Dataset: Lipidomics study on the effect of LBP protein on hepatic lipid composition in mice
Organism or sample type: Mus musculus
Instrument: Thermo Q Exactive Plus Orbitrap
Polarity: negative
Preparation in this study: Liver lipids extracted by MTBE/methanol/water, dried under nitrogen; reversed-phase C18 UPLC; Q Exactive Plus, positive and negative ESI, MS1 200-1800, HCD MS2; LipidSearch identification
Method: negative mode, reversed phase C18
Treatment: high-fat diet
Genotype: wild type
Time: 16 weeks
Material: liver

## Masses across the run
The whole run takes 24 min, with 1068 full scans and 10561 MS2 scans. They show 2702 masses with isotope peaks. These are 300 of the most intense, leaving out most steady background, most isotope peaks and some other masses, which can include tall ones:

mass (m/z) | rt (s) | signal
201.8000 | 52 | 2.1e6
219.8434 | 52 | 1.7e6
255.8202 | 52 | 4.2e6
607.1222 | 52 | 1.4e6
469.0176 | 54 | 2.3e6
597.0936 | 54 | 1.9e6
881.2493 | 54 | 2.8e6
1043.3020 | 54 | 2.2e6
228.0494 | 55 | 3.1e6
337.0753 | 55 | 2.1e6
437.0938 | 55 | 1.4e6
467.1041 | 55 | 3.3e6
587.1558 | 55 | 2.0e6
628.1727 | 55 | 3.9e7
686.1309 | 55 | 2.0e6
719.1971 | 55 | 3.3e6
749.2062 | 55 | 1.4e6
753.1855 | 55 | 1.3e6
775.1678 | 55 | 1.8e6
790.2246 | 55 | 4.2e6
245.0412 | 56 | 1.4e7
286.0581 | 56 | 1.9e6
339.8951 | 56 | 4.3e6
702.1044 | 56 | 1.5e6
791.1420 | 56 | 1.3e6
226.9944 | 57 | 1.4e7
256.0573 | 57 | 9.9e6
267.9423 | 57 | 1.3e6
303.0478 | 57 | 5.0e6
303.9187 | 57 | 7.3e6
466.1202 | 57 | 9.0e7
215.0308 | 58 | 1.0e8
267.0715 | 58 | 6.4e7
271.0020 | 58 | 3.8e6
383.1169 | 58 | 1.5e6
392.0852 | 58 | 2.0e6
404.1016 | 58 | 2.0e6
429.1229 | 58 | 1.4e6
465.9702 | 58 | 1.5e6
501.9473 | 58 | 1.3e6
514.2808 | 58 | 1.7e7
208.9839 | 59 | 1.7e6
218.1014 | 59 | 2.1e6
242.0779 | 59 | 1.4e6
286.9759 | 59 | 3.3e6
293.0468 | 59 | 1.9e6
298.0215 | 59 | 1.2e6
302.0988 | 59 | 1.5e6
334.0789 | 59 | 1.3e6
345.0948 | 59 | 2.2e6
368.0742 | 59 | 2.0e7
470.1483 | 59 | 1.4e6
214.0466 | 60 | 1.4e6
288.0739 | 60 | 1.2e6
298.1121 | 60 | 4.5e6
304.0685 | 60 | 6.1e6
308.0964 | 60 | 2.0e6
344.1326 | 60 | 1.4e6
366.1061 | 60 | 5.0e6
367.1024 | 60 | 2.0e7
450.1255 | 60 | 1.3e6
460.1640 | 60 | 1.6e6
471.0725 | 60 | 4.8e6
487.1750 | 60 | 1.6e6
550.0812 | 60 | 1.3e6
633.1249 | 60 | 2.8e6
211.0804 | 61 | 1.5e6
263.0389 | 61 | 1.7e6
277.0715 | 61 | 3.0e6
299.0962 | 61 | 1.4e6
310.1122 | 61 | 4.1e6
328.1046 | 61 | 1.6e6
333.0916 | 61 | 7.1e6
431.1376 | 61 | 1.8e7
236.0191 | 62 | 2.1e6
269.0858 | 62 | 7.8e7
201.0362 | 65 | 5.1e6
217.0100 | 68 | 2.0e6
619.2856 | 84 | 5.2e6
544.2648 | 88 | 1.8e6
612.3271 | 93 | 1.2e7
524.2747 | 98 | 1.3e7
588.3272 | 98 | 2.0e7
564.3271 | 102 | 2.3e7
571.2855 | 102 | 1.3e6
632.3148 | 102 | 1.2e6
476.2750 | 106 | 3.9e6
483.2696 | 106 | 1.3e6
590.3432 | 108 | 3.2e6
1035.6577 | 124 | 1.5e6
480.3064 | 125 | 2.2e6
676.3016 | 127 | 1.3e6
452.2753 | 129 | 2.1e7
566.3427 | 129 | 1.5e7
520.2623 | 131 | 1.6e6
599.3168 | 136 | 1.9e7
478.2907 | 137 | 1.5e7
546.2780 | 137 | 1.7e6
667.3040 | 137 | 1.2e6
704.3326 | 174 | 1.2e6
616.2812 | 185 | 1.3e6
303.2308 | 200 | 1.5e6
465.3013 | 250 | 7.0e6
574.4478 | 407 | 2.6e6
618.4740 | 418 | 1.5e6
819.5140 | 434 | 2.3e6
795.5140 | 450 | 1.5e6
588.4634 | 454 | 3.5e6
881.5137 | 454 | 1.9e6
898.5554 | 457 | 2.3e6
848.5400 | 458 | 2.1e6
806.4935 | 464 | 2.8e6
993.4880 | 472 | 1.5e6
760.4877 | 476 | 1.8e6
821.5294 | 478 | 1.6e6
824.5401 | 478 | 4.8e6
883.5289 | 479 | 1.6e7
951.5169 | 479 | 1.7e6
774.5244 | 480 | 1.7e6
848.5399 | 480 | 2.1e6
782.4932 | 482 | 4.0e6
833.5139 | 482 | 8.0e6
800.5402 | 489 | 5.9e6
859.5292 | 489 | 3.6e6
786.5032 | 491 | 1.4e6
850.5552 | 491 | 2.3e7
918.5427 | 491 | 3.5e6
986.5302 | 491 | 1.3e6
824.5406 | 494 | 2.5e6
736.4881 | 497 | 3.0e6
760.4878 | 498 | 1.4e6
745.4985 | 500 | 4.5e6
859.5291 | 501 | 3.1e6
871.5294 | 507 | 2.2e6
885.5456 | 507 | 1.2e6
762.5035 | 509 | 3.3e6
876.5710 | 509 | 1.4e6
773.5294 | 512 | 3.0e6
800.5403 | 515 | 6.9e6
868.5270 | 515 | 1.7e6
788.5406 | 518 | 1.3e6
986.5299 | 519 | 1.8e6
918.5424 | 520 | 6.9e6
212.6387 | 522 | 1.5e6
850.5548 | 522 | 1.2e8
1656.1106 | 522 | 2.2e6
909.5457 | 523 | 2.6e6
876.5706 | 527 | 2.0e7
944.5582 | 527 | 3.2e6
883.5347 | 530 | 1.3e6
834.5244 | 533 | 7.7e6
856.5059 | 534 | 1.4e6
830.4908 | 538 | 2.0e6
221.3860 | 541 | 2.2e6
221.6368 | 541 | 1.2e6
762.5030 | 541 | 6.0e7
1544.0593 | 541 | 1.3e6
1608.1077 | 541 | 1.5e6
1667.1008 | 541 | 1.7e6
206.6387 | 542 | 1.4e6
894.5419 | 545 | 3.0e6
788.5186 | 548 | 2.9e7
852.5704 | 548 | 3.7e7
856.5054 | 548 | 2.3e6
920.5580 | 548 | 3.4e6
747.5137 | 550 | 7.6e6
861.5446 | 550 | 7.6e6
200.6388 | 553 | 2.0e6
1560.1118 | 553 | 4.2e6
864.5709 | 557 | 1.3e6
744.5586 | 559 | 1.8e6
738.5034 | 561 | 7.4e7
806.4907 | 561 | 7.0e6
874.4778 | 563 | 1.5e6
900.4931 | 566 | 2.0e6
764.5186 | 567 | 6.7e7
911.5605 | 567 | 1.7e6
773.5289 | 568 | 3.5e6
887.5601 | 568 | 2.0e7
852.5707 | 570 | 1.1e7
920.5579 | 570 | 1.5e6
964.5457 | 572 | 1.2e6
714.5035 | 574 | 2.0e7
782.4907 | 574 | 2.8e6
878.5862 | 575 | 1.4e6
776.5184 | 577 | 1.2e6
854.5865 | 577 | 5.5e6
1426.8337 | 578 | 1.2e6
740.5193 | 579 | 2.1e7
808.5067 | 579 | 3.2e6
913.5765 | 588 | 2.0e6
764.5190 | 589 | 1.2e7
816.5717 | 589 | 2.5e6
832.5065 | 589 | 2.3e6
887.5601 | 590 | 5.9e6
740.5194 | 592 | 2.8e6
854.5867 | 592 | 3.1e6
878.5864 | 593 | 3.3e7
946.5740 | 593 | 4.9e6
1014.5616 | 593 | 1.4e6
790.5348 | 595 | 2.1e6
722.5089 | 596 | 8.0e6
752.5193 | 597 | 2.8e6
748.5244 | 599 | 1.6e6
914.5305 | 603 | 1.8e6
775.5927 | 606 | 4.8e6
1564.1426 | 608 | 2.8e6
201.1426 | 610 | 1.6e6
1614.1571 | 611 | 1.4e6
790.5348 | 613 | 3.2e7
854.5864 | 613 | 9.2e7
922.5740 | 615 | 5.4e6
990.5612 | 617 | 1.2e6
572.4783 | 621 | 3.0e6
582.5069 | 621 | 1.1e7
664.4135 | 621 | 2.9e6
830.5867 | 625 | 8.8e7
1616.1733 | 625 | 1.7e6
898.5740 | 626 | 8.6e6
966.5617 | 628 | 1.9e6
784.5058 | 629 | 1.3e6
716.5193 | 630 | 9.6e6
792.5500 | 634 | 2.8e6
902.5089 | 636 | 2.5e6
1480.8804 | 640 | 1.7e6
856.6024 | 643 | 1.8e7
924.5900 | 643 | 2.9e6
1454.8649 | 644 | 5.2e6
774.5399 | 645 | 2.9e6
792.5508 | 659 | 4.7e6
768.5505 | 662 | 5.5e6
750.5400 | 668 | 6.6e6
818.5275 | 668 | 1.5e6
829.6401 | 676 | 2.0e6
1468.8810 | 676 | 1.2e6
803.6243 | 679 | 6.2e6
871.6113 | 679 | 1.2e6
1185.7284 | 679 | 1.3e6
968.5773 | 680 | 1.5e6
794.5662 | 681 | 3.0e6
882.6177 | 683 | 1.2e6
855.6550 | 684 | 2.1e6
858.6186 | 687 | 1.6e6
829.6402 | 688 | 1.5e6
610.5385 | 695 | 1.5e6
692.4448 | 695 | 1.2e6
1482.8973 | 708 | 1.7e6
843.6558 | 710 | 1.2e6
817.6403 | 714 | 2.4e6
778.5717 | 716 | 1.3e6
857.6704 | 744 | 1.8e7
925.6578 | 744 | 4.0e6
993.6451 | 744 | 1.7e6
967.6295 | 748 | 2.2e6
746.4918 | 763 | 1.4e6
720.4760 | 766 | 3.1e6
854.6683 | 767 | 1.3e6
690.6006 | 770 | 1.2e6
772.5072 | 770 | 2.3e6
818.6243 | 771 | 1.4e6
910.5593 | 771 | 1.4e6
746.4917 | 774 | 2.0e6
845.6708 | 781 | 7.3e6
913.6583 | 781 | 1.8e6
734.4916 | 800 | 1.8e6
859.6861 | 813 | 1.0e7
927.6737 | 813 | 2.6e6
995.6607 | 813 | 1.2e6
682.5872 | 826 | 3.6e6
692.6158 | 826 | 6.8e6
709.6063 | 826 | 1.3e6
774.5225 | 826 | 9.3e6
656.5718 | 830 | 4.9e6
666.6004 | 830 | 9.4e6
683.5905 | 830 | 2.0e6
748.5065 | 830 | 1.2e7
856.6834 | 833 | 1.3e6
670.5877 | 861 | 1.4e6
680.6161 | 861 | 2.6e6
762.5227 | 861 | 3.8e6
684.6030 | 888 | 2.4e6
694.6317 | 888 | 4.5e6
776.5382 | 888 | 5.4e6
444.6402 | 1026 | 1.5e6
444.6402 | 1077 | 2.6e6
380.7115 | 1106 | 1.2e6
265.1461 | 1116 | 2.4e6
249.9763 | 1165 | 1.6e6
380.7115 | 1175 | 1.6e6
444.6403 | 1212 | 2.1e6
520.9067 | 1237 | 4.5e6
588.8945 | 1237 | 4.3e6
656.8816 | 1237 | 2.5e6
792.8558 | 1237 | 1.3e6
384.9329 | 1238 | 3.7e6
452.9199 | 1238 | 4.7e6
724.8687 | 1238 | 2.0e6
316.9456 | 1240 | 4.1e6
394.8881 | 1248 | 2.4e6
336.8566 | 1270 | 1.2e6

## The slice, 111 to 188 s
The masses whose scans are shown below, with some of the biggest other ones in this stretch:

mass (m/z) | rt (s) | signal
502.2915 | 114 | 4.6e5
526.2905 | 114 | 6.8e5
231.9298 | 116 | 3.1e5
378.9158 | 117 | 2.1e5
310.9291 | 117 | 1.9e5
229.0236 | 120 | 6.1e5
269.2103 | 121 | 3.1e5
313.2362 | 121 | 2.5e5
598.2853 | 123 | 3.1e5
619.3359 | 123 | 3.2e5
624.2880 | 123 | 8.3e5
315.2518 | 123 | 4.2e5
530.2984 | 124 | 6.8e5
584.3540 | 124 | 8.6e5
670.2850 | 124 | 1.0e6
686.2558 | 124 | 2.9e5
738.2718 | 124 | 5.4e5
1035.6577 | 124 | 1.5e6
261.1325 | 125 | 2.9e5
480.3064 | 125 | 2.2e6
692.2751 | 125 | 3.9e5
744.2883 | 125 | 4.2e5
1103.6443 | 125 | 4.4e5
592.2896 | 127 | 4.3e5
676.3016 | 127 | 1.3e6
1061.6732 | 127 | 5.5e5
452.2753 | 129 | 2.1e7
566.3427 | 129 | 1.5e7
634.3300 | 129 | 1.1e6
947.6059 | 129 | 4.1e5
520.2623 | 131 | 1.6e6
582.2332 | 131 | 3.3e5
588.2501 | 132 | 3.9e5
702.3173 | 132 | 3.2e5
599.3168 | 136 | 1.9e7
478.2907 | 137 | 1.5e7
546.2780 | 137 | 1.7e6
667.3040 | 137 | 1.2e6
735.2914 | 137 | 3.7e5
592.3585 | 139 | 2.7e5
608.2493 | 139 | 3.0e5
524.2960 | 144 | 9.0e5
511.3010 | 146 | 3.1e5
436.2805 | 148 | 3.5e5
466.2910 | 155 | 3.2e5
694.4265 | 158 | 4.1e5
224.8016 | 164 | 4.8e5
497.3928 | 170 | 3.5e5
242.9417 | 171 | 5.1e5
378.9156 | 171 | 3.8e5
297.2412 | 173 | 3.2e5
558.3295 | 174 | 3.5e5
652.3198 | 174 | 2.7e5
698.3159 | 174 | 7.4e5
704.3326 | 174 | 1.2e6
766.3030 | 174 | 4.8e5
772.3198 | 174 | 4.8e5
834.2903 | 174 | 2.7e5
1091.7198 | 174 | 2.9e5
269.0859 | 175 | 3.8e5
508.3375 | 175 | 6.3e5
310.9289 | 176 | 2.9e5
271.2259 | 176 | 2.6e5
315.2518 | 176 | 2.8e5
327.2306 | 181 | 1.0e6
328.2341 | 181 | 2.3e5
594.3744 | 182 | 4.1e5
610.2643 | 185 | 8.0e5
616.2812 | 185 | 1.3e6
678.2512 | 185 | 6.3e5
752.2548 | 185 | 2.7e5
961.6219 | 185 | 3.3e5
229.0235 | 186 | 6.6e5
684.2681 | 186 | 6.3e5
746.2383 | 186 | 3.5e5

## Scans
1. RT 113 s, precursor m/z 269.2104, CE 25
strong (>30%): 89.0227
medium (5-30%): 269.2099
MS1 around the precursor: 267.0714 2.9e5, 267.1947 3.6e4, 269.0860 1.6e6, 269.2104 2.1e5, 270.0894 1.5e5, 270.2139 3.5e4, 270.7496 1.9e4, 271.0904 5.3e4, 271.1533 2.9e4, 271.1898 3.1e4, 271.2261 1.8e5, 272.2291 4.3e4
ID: The ion is C16H29O3-. A better scan would help confirm this. Some main peaks are unassigned, so the spectrum may be mixed. The spectrum may be mixed.

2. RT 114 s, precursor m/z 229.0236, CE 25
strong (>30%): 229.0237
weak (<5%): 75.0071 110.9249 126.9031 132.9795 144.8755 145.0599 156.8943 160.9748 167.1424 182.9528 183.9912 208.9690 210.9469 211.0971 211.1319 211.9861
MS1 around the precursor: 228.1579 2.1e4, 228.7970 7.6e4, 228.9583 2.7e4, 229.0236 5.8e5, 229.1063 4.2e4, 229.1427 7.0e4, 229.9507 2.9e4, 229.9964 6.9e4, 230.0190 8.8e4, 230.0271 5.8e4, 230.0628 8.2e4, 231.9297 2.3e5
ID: Reads as inorganic or metal-containing ion. (p = 0.80)

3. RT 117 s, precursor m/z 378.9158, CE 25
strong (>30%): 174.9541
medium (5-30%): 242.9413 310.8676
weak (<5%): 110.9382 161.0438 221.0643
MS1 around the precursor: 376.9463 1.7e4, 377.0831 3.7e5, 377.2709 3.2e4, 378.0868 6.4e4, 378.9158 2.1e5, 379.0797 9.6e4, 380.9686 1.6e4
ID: Reads as inorganic or metal-containing ion. (p = 0.80)

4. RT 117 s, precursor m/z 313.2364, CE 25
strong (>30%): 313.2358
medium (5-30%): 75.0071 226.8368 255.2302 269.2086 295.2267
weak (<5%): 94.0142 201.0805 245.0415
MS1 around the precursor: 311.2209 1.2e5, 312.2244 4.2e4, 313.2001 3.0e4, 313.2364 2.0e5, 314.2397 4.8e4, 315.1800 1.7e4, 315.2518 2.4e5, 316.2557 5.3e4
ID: The ion is C18H33O4-. A better scan would help confirm this.

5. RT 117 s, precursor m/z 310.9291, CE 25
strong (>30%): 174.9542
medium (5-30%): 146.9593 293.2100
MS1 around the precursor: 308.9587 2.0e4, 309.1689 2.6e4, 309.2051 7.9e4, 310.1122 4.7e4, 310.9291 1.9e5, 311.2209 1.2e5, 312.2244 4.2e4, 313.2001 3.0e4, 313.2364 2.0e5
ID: Reads as inorganic or metal-containing ion. (p = 0.80)

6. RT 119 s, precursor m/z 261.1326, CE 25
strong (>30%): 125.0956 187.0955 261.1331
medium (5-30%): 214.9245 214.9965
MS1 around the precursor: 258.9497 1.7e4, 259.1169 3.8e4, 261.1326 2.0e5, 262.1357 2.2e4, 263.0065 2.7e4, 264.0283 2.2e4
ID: Ion formula probably C12H21O6-. (p = 0.51).
Assigned peaks: 261.1331: C12H21O6- (precursor); 187.0955: C9H15O4- (C3H6O2 lost); 125.0956: C8H13O-

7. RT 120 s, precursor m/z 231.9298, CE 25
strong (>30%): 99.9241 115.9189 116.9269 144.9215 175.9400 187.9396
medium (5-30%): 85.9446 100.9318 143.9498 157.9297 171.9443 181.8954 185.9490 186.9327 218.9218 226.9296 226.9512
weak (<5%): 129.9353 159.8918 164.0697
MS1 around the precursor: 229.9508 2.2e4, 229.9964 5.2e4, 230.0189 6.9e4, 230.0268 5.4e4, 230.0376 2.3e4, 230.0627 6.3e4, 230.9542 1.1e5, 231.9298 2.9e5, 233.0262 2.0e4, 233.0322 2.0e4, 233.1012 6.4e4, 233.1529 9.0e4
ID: Reads as inorganic or metal-containing ion. (p = 0.80)

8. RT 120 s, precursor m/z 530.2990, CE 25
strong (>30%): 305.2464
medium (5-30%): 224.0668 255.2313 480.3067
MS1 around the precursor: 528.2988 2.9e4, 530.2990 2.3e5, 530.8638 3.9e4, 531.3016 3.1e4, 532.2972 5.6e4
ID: Probably LPC 16:0, C24H50NO7P, as [M+Cl]-. (p = 0.85).
Assigned peaks: 255.2313: C16H31O2-

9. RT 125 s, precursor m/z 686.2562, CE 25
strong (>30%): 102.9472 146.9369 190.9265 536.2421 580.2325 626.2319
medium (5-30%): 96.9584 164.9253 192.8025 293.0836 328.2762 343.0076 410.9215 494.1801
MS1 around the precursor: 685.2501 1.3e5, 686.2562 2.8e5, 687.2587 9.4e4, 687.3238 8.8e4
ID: Formula only (level 4): ion C32H41FN7O5S2-; adduct uncertain.
Assigned peaks: 626.2319: C30H38N6O5S2-•; 580.2325: C25H38N7O5S2-; 146.9369: C4FOS2-

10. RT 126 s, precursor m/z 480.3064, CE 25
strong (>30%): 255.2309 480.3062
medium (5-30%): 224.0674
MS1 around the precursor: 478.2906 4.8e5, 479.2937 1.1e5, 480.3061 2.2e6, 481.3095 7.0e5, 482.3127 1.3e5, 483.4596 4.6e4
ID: Ion C23H47NO7P-, likely [M-H]- of C23H48NO7P; structure open. (p = 0.99). Class: Glycerophospholipids.
Assigned peaks: 480.3062: C23H47NO7P- (precursor); 255.2309: C16H31O2-; 224.0674: C7H15NO5P-

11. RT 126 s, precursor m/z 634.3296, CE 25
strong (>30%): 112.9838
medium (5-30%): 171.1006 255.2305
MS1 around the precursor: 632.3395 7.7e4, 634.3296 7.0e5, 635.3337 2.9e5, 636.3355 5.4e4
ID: The ion is C28H54NNaO11P-. Another ion of the same compound would help confirm this. (p = 0.97).
Assigned peaks: 255.2305: C16H31O2-; 171.1006: C9H15O3-; 112.9838: C2H2NaO4-

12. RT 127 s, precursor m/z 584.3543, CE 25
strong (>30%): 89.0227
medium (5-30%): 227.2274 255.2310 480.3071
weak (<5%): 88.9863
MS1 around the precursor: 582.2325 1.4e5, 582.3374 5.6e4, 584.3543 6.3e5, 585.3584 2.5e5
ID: Ion formula probably C27H55NO10P-. Another ion of the same compound would help confirm this. Some main peaks are unassigned, so the spectrum may be mixed.

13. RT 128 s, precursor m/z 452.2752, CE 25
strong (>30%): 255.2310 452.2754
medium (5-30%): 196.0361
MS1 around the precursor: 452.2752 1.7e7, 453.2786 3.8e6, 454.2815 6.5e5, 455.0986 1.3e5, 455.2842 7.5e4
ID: Probably LPE 16:0, C21H44NO7P, as [M-H]-. (p = 0.78).
Assigned peaks: 452.2754: C21H43NO7P- (precursor); 255.2310: C16H31O2-; 196.0361: C5H11NO5P-

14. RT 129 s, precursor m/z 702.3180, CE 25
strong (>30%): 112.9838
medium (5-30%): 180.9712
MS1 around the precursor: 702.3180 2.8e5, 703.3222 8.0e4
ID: Ion formula probably C31H52F3NO11P-. Another ion of the same compound would help confirm this. (p = 0.76).
Assigned peaks: 180.9712: CH4F2O6P-

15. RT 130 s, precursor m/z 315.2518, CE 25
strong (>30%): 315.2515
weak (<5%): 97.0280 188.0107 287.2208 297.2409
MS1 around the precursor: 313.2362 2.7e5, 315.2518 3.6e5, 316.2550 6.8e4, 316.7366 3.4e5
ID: Ion C18H35O4-, likely [M-H]- of C18H36O4; structure open. (p = 0.77).
Assigned peaks: 315.2515: C18H35O4- (precursor); 297.2409: C18H33O3- (H2O lost); 287.2208: C16H31O4- (C2H4 lost); 97.0280: C5H5O2-
Ranked candidates for C18H36O4 [M-H]-: 9,10-Dihydroxystearic acid, CCCCCCCCC(O)C(O)CCCCCCCC(=O)O, p=0.32; 9,18-dihydroxyoctadecanoic acid, O=C(O)CCCCCCCC(O)CCCCCCCCCO, p=0.06; 10,18-dihydroxyoctadecanoic acid, O=C(O)CCCCCCCCC(O)CCCCCCCCO, p=0.05; other, p=0.57

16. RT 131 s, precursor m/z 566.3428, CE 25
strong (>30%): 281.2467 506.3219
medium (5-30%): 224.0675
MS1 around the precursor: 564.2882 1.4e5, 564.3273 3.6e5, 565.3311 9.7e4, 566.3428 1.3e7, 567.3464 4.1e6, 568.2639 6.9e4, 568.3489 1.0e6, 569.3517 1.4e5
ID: lysophosphatidylcholine; LPC 18:1; C26H52NO7P; [M+HCOO]-.
Assigned peaks: 506.3219: C25H49NO7P- (C2H4O2 lost); 281.2467: C18H33O2-; 224.0675: C7H15NO5P-

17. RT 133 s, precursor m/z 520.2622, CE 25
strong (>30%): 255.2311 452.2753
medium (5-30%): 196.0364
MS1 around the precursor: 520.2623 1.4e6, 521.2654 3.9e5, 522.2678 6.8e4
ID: Appears at about the same time as scan 13, and the two masses fit one molecule, C21H44NO7P, as [M-H]- there and [M-H+HCOONa]- here. A weak lead: LPE 16:0, C21H44NO7P, [M-H+HCOONa]-. Another ion of the same compound would help confirm this. (p = 0.53).
Assigned peaks: 452.2753: C21H43NO7P- (CHNaO2 lost); 255.2311: C16H31O2-

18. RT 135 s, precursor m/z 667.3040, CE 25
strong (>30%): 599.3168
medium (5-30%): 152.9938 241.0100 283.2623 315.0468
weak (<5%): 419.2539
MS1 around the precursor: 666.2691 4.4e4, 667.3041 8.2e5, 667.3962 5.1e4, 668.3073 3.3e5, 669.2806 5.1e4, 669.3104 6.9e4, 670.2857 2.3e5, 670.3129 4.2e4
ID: Probably LPI 18:0, C27H53O12P, as [M-H+HCOONa]-. Another ion of the same compound would help confirm this. (p = 0.78).
Assigned peaks: 599.3168: C27H52O12P- (CHNaO2 lost); 283.2623: C18H35O2-

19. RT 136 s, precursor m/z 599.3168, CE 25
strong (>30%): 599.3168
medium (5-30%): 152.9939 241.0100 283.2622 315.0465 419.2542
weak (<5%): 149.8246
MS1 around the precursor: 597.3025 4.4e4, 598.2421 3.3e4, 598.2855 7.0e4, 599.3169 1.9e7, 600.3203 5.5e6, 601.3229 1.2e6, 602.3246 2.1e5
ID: Comes out with scan 18, and together they fit one molecule, C27H53O12P, as [M-H+HCOONa]- there and [M-H]- here. LPI 18:0, C27H53O12P, [M-H]-; lysophosphatidylinositol by its class-specific fragments.
Assigned peaks: 599.3168: C27H52O12P- (precursor); 419.2542: C21H40O6P-; 315.0465: C9H16O10P-; 283.2622: C18H35O2-; 241.0100: C6H10O8P-; 152.9939: C3H6O5P-

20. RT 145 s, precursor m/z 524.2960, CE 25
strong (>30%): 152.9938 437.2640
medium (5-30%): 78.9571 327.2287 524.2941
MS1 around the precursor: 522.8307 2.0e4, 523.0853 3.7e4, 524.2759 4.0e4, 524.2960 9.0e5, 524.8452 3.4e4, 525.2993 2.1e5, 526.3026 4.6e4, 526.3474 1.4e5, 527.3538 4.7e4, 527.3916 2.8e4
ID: Ion formula probably C24H47NO9P-. The call may need more than this one scan. (p = 0.80).
Assigned peaks: 524.2941: C24H47NO9P- (precursor); 437.2640: C21H42O7P- (C3H5NO2 lost); 327.2287: C15H36O5P-; 152.9938: C3H6O5P-

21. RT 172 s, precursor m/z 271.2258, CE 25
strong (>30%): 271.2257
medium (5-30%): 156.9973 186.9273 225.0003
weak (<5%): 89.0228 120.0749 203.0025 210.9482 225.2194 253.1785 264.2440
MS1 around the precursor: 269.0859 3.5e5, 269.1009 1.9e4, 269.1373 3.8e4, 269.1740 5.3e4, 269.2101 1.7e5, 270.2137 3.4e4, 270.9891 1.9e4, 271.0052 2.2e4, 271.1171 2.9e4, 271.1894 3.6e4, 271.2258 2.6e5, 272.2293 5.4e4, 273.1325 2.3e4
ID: The ion is C16H31O3-. A better scan would help confirm this.

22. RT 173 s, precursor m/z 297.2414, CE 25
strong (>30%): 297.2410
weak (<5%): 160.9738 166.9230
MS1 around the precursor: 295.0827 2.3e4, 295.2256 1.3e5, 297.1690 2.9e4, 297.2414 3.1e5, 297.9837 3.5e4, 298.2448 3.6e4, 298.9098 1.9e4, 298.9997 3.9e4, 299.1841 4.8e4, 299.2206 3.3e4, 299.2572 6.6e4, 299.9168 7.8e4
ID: The ion is C18H33O3-. A better scan would help confirm this.

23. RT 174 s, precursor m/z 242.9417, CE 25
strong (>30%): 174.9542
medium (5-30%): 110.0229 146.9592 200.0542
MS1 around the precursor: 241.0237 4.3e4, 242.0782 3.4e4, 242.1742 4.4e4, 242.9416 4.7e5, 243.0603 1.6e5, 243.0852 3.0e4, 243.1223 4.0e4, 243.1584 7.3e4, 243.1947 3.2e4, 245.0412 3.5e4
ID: Reads as inorganic or metal-containing ion. (p = 0.80)

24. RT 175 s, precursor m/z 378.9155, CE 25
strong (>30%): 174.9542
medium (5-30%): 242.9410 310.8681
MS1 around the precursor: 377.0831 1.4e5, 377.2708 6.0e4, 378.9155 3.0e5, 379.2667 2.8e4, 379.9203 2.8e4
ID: Reads as inorganic or metal-containing ion. (p = 0.80)

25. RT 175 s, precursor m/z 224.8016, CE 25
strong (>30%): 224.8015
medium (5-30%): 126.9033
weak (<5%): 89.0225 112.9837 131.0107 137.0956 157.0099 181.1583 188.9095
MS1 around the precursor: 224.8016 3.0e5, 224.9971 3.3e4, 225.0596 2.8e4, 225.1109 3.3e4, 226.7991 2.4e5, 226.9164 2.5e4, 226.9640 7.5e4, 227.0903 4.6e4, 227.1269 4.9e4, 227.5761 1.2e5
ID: Reads as inorganic or metal-containing ion. A better scan would help confirm this. (p = 0.78)

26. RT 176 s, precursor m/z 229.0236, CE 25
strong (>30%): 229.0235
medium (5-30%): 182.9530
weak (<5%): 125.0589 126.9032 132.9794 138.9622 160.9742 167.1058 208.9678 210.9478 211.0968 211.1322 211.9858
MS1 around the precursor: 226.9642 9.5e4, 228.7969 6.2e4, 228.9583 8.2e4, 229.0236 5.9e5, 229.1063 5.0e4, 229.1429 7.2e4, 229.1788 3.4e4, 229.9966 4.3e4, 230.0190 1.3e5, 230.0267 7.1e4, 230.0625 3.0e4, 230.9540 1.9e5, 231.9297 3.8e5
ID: Reads as inorganic or metal-containing ion. (p = 0.80)

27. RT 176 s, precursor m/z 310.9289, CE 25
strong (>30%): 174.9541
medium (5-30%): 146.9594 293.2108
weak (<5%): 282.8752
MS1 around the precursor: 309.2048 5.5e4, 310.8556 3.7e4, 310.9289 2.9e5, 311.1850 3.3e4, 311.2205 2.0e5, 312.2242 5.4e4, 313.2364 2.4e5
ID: Reads as inorganic or metal-containing ion. (p = 0.80)

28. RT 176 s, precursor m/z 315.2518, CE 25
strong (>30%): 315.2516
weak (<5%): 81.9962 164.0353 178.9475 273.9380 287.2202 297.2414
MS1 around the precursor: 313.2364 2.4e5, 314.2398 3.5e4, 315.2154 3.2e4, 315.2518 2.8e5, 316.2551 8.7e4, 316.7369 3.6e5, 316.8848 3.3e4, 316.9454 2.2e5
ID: The ion is C18H35O4-. A better scan would help confirm this.

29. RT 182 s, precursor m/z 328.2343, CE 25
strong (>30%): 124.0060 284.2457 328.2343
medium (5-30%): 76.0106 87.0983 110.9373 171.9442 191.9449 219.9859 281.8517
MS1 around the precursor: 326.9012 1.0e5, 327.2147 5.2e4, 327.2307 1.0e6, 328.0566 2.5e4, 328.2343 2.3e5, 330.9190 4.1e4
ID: The ion is C22H31O2-. The selected precursor is its M+1 isotope peak.

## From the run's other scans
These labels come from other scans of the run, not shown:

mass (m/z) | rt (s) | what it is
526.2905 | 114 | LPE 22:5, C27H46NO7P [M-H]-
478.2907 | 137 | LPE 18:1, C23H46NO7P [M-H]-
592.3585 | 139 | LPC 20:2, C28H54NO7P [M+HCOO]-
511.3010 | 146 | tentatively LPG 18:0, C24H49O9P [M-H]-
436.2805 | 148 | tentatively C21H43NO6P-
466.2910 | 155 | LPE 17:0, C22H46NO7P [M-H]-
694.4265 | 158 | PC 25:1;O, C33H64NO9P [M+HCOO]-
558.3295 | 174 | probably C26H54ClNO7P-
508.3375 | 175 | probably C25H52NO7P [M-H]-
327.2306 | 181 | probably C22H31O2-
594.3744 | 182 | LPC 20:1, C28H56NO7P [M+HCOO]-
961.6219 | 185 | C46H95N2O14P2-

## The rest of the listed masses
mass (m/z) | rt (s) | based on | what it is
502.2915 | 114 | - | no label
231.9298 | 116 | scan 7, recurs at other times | probably an inorganic or metal-containing ion (perhaps background, or a peak's tail)
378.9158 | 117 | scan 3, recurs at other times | probably an inorganic or metal-containing ion (perhaps background, or a peak's tail)
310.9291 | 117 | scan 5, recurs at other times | probably an inorganic or metal-containing ion (perhaps background, or a peak's tail)
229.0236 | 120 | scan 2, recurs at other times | probably an inorganic or metal-containing ion (perhaps background, or a peak's tail)
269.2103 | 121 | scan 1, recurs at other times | probably C16H29O3- (the spectrum may be mixed) (perhaps background, or a peak's tail)
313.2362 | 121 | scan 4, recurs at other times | probably C18H33O4- (perhaps background, or a peak's tail)
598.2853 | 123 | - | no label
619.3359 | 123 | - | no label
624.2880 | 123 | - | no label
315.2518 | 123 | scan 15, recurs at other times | probably C18H36O4 [M-H]- (perhaps background, or a peak's tail)
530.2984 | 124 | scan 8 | likely LPC 16:0, C24H50NO7P [M+Cl]-
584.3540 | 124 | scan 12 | tentatively C27H55NO10P- (the spectrum may be mixed)
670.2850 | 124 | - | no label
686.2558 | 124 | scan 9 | C32H41FN7O5S2-
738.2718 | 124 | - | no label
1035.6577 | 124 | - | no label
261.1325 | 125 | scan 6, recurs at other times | tentatively C12H21O6- (perhaps background, or a peak's tail)
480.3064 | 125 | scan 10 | probably C23H48NO7P [M-H]-
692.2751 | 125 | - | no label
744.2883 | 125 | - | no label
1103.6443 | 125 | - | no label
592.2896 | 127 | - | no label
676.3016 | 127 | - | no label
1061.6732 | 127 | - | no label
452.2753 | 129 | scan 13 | likely LPE 16:0, C21H44NO7P [M-H]-
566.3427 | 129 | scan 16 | LPC 18:1, C26H52NO7P [M+HCOO]-
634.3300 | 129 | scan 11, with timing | probably [M+HCOO+HCOONa]- of the molecule that gives 566.3427 (LPC 18:1)
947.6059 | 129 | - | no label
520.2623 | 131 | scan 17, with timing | probably [M-H+HCOONa]- of the molecule that gives 452.2753 (likely LPE 16:0)
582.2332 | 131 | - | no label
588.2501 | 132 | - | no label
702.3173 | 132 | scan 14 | tentatively C31H52F3NO11P-
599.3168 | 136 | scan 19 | LPI 18:0, C27H53O12P [M-H]-
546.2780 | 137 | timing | probably [M-H+HCOONa]- of the molecule that gives 478.2907 (LPE 18:1)
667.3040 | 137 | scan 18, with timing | probably [M-H+HCOONa]- of the molecule that gives 599.3168 (LPI 18:0)
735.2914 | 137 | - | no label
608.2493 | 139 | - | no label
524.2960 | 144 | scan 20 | tentatively C24H47NO9P-
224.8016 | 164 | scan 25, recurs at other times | probably an inorganic or metal-containing ion (perhaps background, or a peak's tail)
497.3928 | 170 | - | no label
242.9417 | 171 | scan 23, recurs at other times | probably an inorganic or metal-containing ion (perhaps background, or a peak's tail)
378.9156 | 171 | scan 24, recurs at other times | probably an inorganic or metal-containing ion (perhaps background, or a peak's tail)
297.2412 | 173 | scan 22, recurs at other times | probably C18H33O3- (perhaps background, or a peak's tail)
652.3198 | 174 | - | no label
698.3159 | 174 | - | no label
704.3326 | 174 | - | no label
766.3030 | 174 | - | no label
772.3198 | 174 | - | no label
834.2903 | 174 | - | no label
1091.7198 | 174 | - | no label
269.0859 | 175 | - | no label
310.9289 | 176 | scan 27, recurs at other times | probably an inorganic or metal-containing ion (perhaps background, or a peak's tail)
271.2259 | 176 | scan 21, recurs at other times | probably C16H31O3- (perhaps background, or a peak's tail)
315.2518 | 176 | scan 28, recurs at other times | probably C18H35O4- (perhaps background, or a peak's tail)
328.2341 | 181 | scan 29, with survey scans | probably an isotope peak of 327.2306
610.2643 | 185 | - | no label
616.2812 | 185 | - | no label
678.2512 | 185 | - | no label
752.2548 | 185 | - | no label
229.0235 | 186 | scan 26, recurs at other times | probably an inorganic or metal-containing ion (perhaps background, or a peak's tail)
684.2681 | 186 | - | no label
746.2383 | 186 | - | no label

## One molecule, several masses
- At 129 s, 2 masses probably come from one molecule, likely LPE 16:0 (C21H44NO7P): 452.2753 [M-H]- and 520.2623 [M-H+HCOONa]-.
- At 129 s, 2 masses probably come from one molecule, LPC 18:1 (C26H52NO7P): 566.3427 [M+HCOO]- and 634.3300 [M+HCOO+HCOONa]-.
- At 136 s, 2 masses probably come from one molecule, LPI 18:0 (C27H53O12P): 599.3168 [M-H]- and 667.3040 [M-H+HCOONa]-.
- At 137 s, 2 masses probably come from one molecule, LPE 18:1 (C23H46NO7P): 478.2907 [M-H]- and 546.2780 [M-H+HCOONa]-.